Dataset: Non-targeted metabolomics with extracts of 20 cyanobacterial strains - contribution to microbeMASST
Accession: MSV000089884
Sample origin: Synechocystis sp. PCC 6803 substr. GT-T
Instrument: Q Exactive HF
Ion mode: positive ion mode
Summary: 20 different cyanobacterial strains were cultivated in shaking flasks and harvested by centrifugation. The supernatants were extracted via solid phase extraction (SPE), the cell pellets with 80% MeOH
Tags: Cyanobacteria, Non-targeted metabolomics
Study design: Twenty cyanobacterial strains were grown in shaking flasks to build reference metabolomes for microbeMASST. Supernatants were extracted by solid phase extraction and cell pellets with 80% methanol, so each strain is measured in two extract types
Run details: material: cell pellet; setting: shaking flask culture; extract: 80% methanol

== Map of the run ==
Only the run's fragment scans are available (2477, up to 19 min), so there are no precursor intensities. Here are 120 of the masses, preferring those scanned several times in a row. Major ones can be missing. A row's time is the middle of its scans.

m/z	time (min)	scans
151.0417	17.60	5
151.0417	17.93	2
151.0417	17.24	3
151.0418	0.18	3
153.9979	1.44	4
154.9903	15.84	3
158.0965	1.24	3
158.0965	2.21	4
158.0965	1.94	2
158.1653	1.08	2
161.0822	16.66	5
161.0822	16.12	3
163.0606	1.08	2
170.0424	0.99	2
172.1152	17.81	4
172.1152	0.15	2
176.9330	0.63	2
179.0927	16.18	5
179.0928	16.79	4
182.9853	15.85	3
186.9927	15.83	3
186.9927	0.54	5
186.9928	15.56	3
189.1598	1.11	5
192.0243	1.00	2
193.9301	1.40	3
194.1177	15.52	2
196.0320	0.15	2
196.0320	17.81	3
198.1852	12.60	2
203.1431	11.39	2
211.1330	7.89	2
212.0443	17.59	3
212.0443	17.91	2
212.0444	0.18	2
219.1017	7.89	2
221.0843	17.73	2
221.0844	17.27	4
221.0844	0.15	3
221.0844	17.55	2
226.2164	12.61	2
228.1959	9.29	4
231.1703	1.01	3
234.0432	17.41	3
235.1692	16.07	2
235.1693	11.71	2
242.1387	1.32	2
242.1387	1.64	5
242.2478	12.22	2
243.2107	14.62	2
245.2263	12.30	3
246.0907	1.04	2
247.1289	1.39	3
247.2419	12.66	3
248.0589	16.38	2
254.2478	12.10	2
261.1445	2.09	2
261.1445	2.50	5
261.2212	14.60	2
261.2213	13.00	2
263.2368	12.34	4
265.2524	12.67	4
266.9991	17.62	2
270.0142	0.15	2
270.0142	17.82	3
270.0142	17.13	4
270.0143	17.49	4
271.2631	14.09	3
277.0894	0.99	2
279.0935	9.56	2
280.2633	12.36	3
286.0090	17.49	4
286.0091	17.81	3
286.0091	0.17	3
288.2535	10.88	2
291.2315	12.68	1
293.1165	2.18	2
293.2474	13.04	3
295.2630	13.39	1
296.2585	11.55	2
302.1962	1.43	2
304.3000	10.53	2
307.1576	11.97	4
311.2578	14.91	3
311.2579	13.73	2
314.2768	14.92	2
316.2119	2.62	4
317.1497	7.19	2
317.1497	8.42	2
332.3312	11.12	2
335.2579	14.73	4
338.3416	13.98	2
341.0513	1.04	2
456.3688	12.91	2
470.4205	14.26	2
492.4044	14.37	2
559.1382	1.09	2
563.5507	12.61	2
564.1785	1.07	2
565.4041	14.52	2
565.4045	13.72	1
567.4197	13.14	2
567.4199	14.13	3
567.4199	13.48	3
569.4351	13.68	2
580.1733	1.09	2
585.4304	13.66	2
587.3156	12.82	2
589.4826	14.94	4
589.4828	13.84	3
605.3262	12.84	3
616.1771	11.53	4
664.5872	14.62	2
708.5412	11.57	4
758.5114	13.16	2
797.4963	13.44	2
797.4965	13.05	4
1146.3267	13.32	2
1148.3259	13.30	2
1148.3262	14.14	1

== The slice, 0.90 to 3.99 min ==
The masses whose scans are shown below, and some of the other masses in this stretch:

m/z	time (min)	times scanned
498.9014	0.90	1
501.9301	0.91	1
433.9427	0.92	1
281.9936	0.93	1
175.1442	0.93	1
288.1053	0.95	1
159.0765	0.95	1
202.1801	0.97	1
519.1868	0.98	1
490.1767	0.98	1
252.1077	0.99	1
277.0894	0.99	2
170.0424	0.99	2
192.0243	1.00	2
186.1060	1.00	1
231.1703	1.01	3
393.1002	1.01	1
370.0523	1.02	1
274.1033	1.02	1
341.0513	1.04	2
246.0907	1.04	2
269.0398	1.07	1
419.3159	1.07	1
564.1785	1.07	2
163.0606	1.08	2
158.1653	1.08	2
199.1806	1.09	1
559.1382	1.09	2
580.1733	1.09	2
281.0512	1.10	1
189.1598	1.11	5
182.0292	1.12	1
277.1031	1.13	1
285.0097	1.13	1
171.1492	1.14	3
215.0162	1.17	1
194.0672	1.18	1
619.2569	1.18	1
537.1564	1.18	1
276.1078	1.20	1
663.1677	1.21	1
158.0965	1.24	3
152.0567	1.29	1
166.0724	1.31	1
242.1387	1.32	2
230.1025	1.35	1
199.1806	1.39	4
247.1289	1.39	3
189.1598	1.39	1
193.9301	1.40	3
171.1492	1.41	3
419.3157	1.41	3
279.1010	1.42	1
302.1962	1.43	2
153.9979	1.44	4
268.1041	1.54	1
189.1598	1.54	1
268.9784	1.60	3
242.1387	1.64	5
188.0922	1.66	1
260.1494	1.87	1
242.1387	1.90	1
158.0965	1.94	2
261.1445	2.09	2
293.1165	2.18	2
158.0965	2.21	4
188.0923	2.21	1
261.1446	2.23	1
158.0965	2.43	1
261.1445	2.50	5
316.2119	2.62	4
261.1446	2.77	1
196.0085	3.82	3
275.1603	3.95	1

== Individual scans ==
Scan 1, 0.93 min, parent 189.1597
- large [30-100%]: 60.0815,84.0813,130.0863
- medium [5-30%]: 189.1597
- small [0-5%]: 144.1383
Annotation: Ion formula C9H21N2O2+; adduct and structure open. Likely class: Carboxylic acids and derivatives.
Peak assignments: 60.0815: C3H10N+ | 84.0813: C5H10N+ | 130.0863: C6H12NO2+ (C3H9N lost) | 189.1597: precursor

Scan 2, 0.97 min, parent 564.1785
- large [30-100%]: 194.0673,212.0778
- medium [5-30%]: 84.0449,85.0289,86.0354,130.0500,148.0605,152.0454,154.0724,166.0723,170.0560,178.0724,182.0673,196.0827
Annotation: By mass alone: 170.0560 C6H8N3O3+, 152.0454 C6H6N3O2+, 130.0500 C5H8NO3+, 85.0289 C4H5O2+, 84.0449 C4H6NO+. Formula candidates: C20H30N5O14+, score 0.13. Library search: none.

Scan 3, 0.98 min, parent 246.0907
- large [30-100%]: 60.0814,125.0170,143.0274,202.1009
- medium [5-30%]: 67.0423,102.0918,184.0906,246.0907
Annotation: Ion formula C9H16N3O3S+; adduct and structure open. Likely class: Carboxylic acids and derivatives.
Peak assignments: 60.0814: C3H10N+ | 102.0918: C5H12NO+ | 125.0170: C5H5N2S+ | 143.0274: C5H7N2OS+ | 184.0906: C8H14N3S+ (CH2O3 lost) | 202.1009: C8H16N3OS+ (CO2 lost) | 246.0907: precursor

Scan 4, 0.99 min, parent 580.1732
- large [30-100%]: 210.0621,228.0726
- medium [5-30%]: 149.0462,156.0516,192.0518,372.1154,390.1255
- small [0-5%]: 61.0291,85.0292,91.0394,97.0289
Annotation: By mass alone: 149.0462 C6H5N4O+. Formula candidates: C20H30N5O15+, score 0.13. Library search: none.

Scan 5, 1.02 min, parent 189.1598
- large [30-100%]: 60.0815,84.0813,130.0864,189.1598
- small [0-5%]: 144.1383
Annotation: Ion formula C9H21N2O2+; adduct and structure open.
Peak assignments: 60.0815: C3H10N+ | 84.0813: C5H10N+ | 130.0864: C6H12NO2+ (C3H9N lost) | 189.1598: precursor

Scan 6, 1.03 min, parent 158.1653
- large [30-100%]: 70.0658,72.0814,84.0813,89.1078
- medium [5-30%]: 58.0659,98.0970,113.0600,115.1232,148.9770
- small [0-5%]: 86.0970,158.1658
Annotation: Ion C8H20N3+, likely [M+H]+ of C8H19N3; structure open. Likely class: Organonitrogen compounds.
Structure candidates for C8H19N3 [M+H]+, most likely first: NCC=CCNCCCCN (in silico) 15% | CNCCCNCC=CCN (in silico) 3% | not listed 82%
Peak assignments: 58.0659: C3H8N+ | 70.0658: C4H8N+ (C4H12N2 lost) | 72.0814: C4H10N+ (C4H10N2 lost) | 84.0813: C5H10N+ (C3H10N2 lost) | 86.0970: C5H12N+ (C3H8N2 lost) | 89.1078: C4H13N2+ (C4H7N lost) | 98.0970: C6H12N+ (C2H8N2 lost) | 115.1232: C6H15N2+ (C2H5N lost) | 158.1658: precursor

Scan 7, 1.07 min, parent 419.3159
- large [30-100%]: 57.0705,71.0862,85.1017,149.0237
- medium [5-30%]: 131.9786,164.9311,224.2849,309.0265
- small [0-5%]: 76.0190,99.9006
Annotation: Ion C26H43O4+; neutral C26H42O4, RDBE 6; structure open.
Peak assignments: 57.0705: C4H9+ | 71.0862: C5H11+ | 85.1017: C6H13+ | 149.0237: C8H5O3+

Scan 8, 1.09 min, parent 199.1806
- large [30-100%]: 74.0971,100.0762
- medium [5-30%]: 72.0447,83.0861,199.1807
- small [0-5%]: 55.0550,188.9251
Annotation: Ion C11H23N2O+, likely [M+H]+ of C11H22N2O; structure open.
Structure candidates for C11H22N2O [M+H]+, most likely first: 3-cyclohexyl-1,1-diethylurea, CCN(CC)C(=O)NC1CCCCC1 20% | not listed 80%
Peak assignments: 72.0447: C3H6NO+ | 74.0971: C4H12N+ | 83.0861: C6H11+ | 100.0762: C5H10NO+ (C6H13N lost) | 199.1807: precursor

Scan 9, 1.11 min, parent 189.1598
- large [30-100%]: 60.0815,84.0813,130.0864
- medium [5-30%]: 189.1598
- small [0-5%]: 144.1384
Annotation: Ion formula C9H21N2O2+; adduct and structure open.
Peak assignments: 60.0815: C3H10N+ | 84.0813: C5H10N+ | 130.0864: C6H12NO2+ (C3H9N lost) | 189.1598: precursor

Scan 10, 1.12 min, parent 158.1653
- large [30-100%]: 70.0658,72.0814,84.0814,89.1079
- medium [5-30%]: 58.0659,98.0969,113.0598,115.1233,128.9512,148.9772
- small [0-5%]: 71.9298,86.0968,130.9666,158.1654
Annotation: Ion C8H20N3+, likely [M+H]+ of C8H19N3; structure open.
Structure candidates for C8H19N3 [M+H]+, most likely first: NCC=CCNCCCCN (in silico) 15% | CNCCCNCC=CCN (in silico) 3% | not listed 82%
Peak assignments: 58.0659: C3H8N+ | 70.0658: C4H8N+ (C4H12N2 lost) | 72.0814: C4H10N+ (C4H10N2 lost) | 84.0814: C5H10N+ (C3H10N2 lost) | 86.0968: C5H12N+ (C3H8N2 lost) | 89.1079: C4H13N2+ (C4H7N lost) | 98.0969: C6H12N+ (C2H8N2 lost) | 115.1233: C6H15N2+ (C2H5N lost) | 158.1654: precursor

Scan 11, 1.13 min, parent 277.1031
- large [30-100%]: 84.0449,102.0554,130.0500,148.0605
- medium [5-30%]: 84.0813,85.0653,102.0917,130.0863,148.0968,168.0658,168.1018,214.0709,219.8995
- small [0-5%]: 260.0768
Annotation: [M+H]+ of C10H16N2O7; a weak lead is Glu-glu, NC(CCC(=O)O)C(=O)NC(CCC(=O)O)C(=O)O or something close to it.
Peak assignments: 84.0449: C4H6NO+ | 84.0813: C5H10N+ | 85.0653: C5H9O+ | 102.0554: C4H8NO2+ | 102.0917: C5H12NO+ | 130.0500: C5H8NO3+ | 130.0863: C6H12NO2+ | 148.0605: C5H10NO4+ | 148.0968: C6H14NO3+ | 168.0658: C8H10NO3+ | 168.1018: C9H14NO2+ | 214.0709: C9H12NO5+ (CH5NO2 lost) | 260.0768: C10H14NO7+ (NH3 lost)

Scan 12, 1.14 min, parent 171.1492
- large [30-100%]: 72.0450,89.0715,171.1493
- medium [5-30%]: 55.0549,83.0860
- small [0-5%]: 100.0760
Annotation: Ion C9H19N2O+, likely [M+H]+ of C9H18N2O; structure open.
Structure candidates for C9H18N2O [M+H]+, most likely first: 3-Cyclohexyl-1,1-dimethylurea, CN(C)C(=O)NC1CCCCC1 28% | not listed 72%
Peak assignments: 55.0549: C4H7+ | 72.0450: C3H6NO+ (C6H13N lost) | 83.0860: C6H11+ (C3H8N2O lost) | 89.0715: C3H9N2O+ (C6H10 lost) | 100.0760: C5H10NO+ (C4H9N lost) | 171.1493: precursor

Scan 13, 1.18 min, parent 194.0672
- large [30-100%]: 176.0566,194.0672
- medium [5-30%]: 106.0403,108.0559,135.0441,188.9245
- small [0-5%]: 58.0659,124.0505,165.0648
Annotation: Ion formula C7H8N5O2+; adduct and structure open.
Peak assignments: 106.0403: C5H4N3+ (C2H4N2O2 lost) | 108.0559: C5H6N3+ (C2H2N2O2 lost) | 124.0505: C5H6N3O+ (C2H2N2O lost) | 176.0566: C7H6N5O+ (H2O lost) | 194.0672: precursor

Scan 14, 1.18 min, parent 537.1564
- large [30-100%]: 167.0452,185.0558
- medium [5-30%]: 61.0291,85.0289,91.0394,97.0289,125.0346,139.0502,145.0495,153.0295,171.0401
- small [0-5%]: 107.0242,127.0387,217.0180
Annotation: Tentative composition C20H29N2O15+.
Peak assignments: 61.0291: C2H5O2+ | 85.0289: C4H5O2+ | 91.0394: C3H7O3+ | 97.0289: C5H5O2+ | 125.0346: C5H5N2O2+ | 127.0387: C6H7O3+ | 139.0502: C6H7N2O2+ | 145.0495: C6H9O4+ | 153.0295: C6H5N2O3+ | 167.0452: C7H7N2O3+ | 171.0401: C6H7N2O4+ | 185.0558: C7H9N2O4+

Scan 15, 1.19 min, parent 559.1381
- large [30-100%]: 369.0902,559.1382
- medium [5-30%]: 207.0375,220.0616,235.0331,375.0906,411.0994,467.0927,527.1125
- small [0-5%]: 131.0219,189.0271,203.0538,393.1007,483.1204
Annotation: Precursor loses CH4O to 527.1125, C12H20O10 to 235.0331. Formula candidates: C26H27N2O10S+, score 0.33. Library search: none.

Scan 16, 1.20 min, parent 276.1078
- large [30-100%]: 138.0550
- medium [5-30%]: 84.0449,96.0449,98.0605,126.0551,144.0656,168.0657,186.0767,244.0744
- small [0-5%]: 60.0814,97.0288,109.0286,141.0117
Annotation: Ion formula C11H18NO7+; adduct and structure open.
Peak assignments: 84.0449: C4H6NO+ | 96.0449: C5H6NO+ | 98.0605: C5H8NO+ | 126.0551: C6H8NO2+ | 138.0550: C7H8NO2+ | 144.0656: C6H10NO3+ | 168.0657: C8H10NO3+ | 186.0767: C8H12NO4+ (C3H6O3 lost)

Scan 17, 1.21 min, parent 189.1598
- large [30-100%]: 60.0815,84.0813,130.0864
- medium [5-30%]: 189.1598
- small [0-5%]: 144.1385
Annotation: Ion formula C9H21N2O2+; adduct and structure open.
Peak assignments: 60.0815: C3H10N+ | 84.0813: C5H10N+ | 130.0864: C6H12NO2+ (C3H9N lost) | 189.1598: precursor

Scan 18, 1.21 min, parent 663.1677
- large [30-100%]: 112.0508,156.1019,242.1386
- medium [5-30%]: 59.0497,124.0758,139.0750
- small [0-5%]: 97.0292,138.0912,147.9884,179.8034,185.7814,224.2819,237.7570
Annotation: By mass alone: 156.1019 C8H14NO2+, 124.0758 C7H10NO+, 112.0508 C4H6N3O+, 59.0497 C3H7O+. No confident formula. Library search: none.

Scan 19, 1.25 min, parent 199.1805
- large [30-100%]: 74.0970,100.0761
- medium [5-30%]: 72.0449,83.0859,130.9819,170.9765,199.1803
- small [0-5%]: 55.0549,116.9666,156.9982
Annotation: Ion C11H23N2O+, likely [M+H]+ of C11H22N2O; structure open. Likely class: Organic carbonic acids and derivatives.
Structure candidates for C11H22N2O [M+H]+, most likely first: 3-cyclohexyl-1,1-diethylurea, CCN(CC)C(=O)NC1CCCCC1 20% | not listed 80%
Peak assignments: 55.0549: C4H7+ | 72.0449: C3H6NO+ | 74.0970: C4H12N+ | 83.0859: C6H11+ | 100.0761: C5H10NO+ (C6H13N lost) | 199.1803: precursor

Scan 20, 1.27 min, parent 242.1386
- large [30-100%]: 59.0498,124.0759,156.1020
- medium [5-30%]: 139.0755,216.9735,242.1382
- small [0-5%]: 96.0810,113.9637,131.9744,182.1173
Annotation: Ion formula C12H20NO4+; adduct and structure open.
Peak assignments: 59.0498: C3H7O+ | 96.0810: C6H10N+ | 124.0759: C7H10NO+ | 139.0755: C8H11O2+ | 156.1020: C8H14NO2+ (C4H6O2 lost) | 242.1382: precursor

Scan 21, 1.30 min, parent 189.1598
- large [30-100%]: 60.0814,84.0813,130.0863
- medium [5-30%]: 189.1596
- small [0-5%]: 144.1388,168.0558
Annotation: Ion formula C9H21N2O2+; adduct and structure open.
Peak assignments: 60.0814: C3H10N+ | 84.0813: C5H10N+ | 130.0863: C6H12NO2+ (C3H9N lost) | 189.1596: precursor

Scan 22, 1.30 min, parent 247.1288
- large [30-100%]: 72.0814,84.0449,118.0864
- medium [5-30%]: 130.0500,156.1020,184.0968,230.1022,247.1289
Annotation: [M+H]+ of C10H18N2O5, probably gamma-glutamylvaline, CC(C)C(NC(=O)CCC(N)C(=O)O)C(=O)O.
Structure candidates for C10H18N2O5 [M+H]+, most likely first: gamma-glutamylvaline, CC(C)C(NC(=O)CCC(N)C(=O)O)C(=O)O 71% | 2-amino-5-[[(1S)-1-carboxybutyl]amino]-5-oxopentanoic acid, CCCC(NC(=O)CCC(N)C(=O)O)C(=O)O 4% | not listed 25%
Peak assignments: 72.0814: C4H10N+ valine immonium | 84.0449: C4H6NO+ | 118.0864: C5H12NO2+ (*NC(C(=O)O)C(C)C) | 130.0500: C5H8NO3+ (*C(=O)CCC(N)C(=O)O) | 156.1020: C8H14NO2+ (C2H5NO3 lost) | 184.0968: C9H14NO3+ (CH5NO2 lost) | 230.1022: C10H16NO5+ (NH3 lost) | 247.1289: precursor

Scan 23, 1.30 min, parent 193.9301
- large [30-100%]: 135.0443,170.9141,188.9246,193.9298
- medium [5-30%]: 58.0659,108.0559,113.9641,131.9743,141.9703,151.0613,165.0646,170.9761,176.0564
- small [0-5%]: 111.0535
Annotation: No confident formula. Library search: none.

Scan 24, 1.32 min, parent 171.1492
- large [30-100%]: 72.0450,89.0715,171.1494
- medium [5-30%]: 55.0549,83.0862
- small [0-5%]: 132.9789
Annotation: Ion C9H19N2O+, likely [M+H]+ of C9H18N2O; structure open.
Structure candidates for C9H18N2O [M+H]+, most likely first: 3-Cyclohexyl-1,1-dimethylurea, CN(C)C(=O)NC1CCCCC1 28% | not listed 72%
Peak assignments: 55.0549: C4H7+ | 72.0450: C3H6NO+ (C6H13N lost) | 83.0862: C6H11+ (C3H8N2O lost) | 89.0715: C3H9N2O+ (C6H10 lost) | 171.1494: precursor

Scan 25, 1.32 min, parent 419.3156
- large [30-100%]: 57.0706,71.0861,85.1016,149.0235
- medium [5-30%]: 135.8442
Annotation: C26H43O4+ fits the precursor's mass; [M+H]+ of C26H42O4. Structure not assigned.
Peak assignments: 57.0706: C4H9+ | 71.0861: C5H11+ | 85.1016: C6H13+ | 149.0235: C8H5O3+

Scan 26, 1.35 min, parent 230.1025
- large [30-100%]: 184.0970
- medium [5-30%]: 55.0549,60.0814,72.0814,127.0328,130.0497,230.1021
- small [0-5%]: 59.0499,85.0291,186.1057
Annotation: Elutes with scan 22, and the two masses fit one molecule, C10H18N2O5, as [M+H]+ there and [M+H-NH3]+ here. So this ion is probably C10H16NO5+.
Structure candidates for C10H15NO5 [M+H]+, most likely first: CC(C)C(C(=O)O)N1C(=O)CCC1C(=O)O (in silico) 16% | CC(C)C(C(=O)O)N1CC(C(=O)O)CC1=O 5% | not listed 79%
Peak assignments: 55.0549: C4H7+ | 59.0499: C3H7O+ | 60.0814: C3H10N+ | 72.0814: C4H10N+ | 130.0497: C5H8NO3+ | 184.0970: C9H14NO3+ (CH2O2 lost) | 230.1021: precursor

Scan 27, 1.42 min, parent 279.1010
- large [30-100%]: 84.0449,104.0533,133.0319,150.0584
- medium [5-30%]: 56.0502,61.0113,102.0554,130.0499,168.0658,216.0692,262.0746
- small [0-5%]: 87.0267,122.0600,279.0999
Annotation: C10H18N2O5S, seen as [M+H]+. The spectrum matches gamma-Glutamylmethionine, C(=O)(O)C(CCSC)N=C(O)CCC(N)C(=O)O (MSI level 2).
Peak assignments: 56.0502: C3H6N+ | 61.0113: C2H5S+ | 84.0449: C4H6NO+ | 87.0267: C4H7S+ | 102.0554: C4H8NO2+ (*CCC(N)C(=O)O) | 104.0533: C4H10NS+ | 122.0600: C7H8NO+ | 130.0499: C5H8NO3+ | 133.0319: C5H9O2S+ (*C(CCSC)C(=O)O) | 150.0584: C5H12NO2S+ | 168.0658: C8H10NO3+ | 216.0692: C9H14NO3S+ (CH5NO2 lost) | 262.0746: C10H16NO5S+ (NH3 lost) | 279.0999: precursor

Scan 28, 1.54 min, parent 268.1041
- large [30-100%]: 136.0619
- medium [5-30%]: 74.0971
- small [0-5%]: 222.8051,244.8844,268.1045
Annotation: Ion formula C10H14N5O4+; adduct and structure open.
Structure candidates for C10H13N5O4 [M+H]+, most likely first: 2-(hydroxymethyl)-5-(2-imino-1H-purin-9-yl)oxolane-3,4-diol, N=c1nc2c(c[nH]1)ncn2C1OC(CO)C(O)C1O 13% | Adenosine, Nc1ncnc2c1ncn2C1OC(CO)C(O)C1O 8% | Nc1nncc2c1ncn2C1OC(CO)C(O)C1O 5% | 2-(6-aminopurin-9-yl)-5-methoxyoxolane-3,4-diol, COC1OC(n2cnc3c(N)ncnc32)C(O)C1O 3% | not listed 71%
Peak assignments: 136.0619: C5H6N5+ | 268.1045: precursor

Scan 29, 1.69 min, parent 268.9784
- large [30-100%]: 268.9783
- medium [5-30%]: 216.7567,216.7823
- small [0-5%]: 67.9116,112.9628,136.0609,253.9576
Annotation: Likely inorganic or metal-containing ion.

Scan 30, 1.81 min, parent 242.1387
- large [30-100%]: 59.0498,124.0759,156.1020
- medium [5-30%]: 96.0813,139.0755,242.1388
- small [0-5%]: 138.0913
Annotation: Ion formula C12H20NO4+; adduct and structure open.
Peak assignments: 59.0498: C3H7O+ | 96.0813: C6H10N+ | 124.0759: C7H10NO+ | 139.0755: C8H11O2+ | 156.1020: C8H14NO2+ (C4H6O2 lost) | 242.1388: precursor

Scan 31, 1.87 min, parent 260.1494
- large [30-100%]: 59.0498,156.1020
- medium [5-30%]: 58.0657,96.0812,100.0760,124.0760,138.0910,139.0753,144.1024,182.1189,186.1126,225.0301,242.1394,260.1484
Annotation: Ion formula C12H22NO5+; adduct and structure open.
Peak assignments: 58.0657: C3H8N+ | 59.0498: C3H7O+ | 96.0812: C6H10N+ | 100.0760: C5H10NO+ | 124.0760: C7H10NO+ | 138.0910: C8H12NO+ | 139.0753: C8H11O2+ | 144.1024: C7H14NO2+ | 156.1020: C8H14NO2+ | 182.1189: C10H16NO2+ (C2H6O3 lost) | 186.1126: C9H16NO3+ (C3H6O2 lost) | 242.1394: C12H20NO4+ (H2O lost) | 260.1484: precursor

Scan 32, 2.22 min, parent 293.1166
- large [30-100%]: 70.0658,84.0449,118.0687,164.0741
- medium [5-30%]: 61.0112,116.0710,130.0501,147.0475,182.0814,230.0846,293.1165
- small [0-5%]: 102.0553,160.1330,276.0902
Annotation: Level 3: related to the [M+H]+ ion of gamma-Glutamylmethionine, CSCCC(N=C(O)CCC(N)C(=O)O)C(=O)O, with +CH2 (+14.0157 Da). So [M+H]+ of C11H20N2O5S. Most simply one more CH2 (methylated form or homolog), position undetermined.
Peak assignments: 61.0112: C2H5S+ | 70.0658: C4H8N+ | 84.0449: C4H6NO+ | 102.0553: C4H8NO2+ | 116.0710: C5H10NO2+ | 118.0687: C5H12NS+ | 130.0501: C5H8NO3+ | 147.0475: C6H11O2S+ | 164.0741: C6H14NO2S+ | 182.0814: C9H12NO3+ | 230.0846: C10H16NO3S+ (CH5NO2 lost) | 276.0902: C11H18NO5S+ (NH3 lost) | 293.1165: precursor

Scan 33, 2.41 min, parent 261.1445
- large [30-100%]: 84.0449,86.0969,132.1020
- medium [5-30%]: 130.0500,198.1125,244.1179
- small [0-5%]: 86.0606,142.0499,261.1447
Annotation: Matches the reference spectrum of gamma-Glutamylleucine. Formula C11H20N2O5, ion [M+H]+, structure CC(C)CC(NC(=O)CCC(N)C(=O)O)C(=O)O. A positional isomer or stereoisomer could give the same spectrum.
Peak assignments: 84.0449: C4H6NO+ | 86.0606: C4H8NO+ | 86.0969: C5H12N+ | 130.0500: C5H8NO3+ | 132.1020: C6H14NO2+ | 142.0499: C6H8NO3+ | 198.1125: C10H16NO3+ (CH5NO2 lost) | 244.1179: C11H18NO5+ (NH3 lost) | 261.1447: precursor

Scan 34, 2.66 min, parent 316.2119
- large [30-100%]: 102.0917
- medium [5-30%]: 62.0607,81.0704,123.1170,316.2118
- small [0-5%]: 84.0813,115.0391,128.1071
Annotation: Ion C16H30NO5+, likely [M+H]+ of C16H29NO5; structure open.
Structure candidates for C16H29NO5 [M+H]+, most likely first: COC(=O)CCC(=O)OCCN1C(C)(C)CC(O)CC1(C)C 11% | CC1(C)CC(OC(=O)CCCC(=O)O)CC(C)(C)N1CCO (in silico) 3% | COC(=O)CCC(=O)OC1CC(C)(C)N(CCO)C(C)(C)C1 (in silico) 3% | not listed 83%
Peak assignments: 62.0607: C2H8NO+ | 81.0704: C6H9+ | 102.0917: C5H12NO+ | 115.0391: C5H7O3+ | 123.1170: C9H15+ | 128.1071: C7H14NO+ | 316.2118: precursor

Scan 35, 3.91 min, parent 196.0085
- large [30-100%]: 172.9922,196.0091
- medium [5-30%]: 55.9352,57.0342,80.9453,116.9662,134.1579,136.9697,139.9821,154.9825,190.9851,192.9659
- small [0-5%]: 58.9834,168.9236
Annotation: Likely inorganic or metal-containing ion.

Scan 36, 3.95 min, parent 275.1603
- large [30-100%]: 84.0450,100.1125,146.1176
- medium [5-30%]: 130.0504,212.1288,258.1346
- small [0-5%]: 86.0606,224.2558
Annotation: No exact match. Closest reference: gamma-Glutamylleucine, CC(C)CC(NC(=O)CCC(N)C(=O)O)C(=O)O ([M+H]+ 261.1445), shifted by +14.0157 (+CH2). Ion C12H23N2O5+, neutral C12H22N2O5. Likely change: one more CH2 (methylated form or homolog).
Peak assignments: 84.0450: C4H6NO+ | 86.0606: C4H8NO+ | 100.1125: C6H14N+ | 130.0504: C5H8NO3+ | 146.1176: C7H16NO2+ | 212.1288: C11H18NO3+ (CH5NO2 lost) | 258.1346: C12H20NO5+ (NH3 lost)

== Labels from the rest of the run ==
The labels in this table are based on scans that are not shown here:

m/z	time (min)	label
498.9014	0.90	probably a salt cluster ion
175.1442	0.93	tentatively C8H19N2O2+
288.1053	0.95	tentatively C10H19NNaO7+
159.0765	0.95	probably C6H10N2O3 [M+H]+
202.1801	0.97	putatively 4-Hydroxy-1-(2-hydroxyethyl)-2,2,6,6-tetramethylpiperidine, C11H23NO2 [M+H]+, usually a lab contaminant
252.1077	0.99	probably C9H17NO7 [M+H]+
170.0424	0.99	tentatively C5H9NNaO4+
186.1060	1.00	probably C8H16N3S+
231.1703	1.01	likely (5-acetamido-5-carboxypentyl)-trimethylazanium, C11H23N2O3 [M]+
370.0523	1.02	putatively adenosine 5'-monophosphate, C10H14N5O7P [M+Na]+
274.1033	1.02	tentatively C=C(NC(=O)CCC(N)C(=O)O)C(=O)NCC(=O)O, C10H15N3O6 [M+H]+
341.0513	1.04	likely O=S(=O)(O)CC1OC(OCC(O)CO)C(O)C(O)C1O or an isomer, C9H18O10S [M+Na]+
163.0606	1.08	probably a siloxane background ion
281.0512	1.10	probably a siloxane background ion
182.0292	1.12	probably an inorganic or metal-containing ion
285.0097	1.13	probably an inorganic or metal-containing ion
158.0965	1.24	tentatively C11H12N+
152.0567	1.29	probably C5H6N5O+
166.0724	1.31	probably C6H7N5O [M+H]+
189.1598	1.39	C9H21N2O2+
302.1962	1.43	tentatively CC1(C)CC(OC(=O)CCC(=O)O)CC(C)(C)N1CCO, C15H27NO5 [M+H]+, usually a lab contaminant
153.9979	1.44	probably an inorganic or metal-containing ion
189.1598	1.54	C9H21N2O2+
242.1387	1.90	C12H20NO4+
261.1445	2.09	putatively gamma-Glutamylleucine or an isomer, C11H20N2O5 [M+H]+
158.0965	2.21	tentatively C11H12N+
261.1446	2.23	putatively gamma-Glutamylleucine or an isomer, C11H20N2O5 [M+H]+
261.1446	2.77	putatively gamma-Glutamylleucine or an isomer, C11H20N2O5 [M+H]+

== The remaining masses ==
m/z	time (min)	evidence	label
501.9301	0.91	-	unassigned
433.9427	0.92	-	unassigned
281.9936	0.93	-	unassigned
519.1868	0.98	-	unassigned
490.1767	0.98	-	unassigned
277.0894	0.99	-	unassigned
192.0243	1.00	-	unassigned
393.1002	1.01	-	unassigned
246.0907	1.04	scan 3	C9H16N3O3S+
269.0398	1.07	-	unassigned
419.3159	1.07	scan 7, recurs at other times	C26H43O4+ (perhaps background, or a peak's tail)
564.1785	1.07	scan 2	unassigned
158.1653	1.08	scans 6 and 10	probably C8H19N3 [M+H]+
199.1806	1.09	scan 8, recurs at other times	probably C11H22N2O [M+H]+ (perhaps background, or a peak's tail)
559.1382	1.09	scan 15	unassigned
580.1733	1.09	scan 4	unassigned
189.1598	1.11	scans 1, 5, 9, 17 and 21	C9H21N2O2+
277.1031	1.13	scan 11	tentatively Glu-glu or an isomer, C10H16N2O7 [M+H]+
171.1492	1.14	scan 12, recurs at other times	probably C9H18N2O [M+H]+ (perhaps background, or a peak's tail)
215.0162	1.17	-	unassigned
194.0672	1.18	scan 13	C7H8N5O2+
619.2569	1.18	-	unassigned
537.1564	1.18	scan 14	tentatively C20H29N2O15+
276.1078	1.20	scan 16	C11H18NO7+
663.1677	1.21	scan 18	unassigned
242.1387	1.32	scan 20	C12H20NO4+
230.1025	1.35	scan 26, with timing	probably [M+H-NH3]+ of the molecule that gives 247.1289 (likely gamma-glutamylvaline)
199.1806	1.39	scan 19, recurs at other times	probably C11H22N2O [M+H]+ (perhaps background, or a peak's tail)
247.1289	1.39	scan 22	likely gamma-glutamylvaline, C10H18N2O5 [M+H]+
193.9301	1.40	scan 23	unassigned
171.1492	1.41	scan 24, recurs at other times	probably C9H18N2O [M+H]+ (perhaps background, or a peak's tail)
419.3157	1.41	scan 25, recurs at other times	probably C26H42O4 [M+H]+ (perhaps background, or a peak's tail)
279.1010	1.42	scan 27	putatively gamma-Glutamylmethionine, C10H18N2O5S [M+H]+
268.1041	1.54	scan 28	C10H14N5O4+
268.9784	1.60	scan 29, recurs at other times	probably an inorganic or metal-containing ion (perhaps background, or a peak's tail)
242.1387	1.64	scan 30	C12H20NO4+
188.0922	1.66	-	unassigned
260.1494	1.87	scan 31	C12H22NO5+
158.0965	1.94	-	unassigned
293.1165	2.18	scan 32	probably C11H20N2O5S [M+H]+
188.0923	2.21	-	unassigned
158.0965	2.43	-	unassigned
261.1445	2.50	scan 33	putatively gamma-Glutamylleucine or an isomer, C11H20N2O5 [M+H]+
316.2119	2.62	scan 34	probably C16H29NO5 [M+H]+
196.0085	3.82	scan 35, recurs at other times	probably an inorganic or metal-containing ion (perhaps background, or a peak's tail)
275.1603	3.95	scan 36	probably C12H22N2O5 [M+H]+

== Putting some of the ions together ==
- At 1.39 min, 2 masses probably come from one molecule, likely gamma-glutamylvaline (C10H18N2O5): 247.1289 [M+H]+ and 230.1025 [M+H-NH3]+.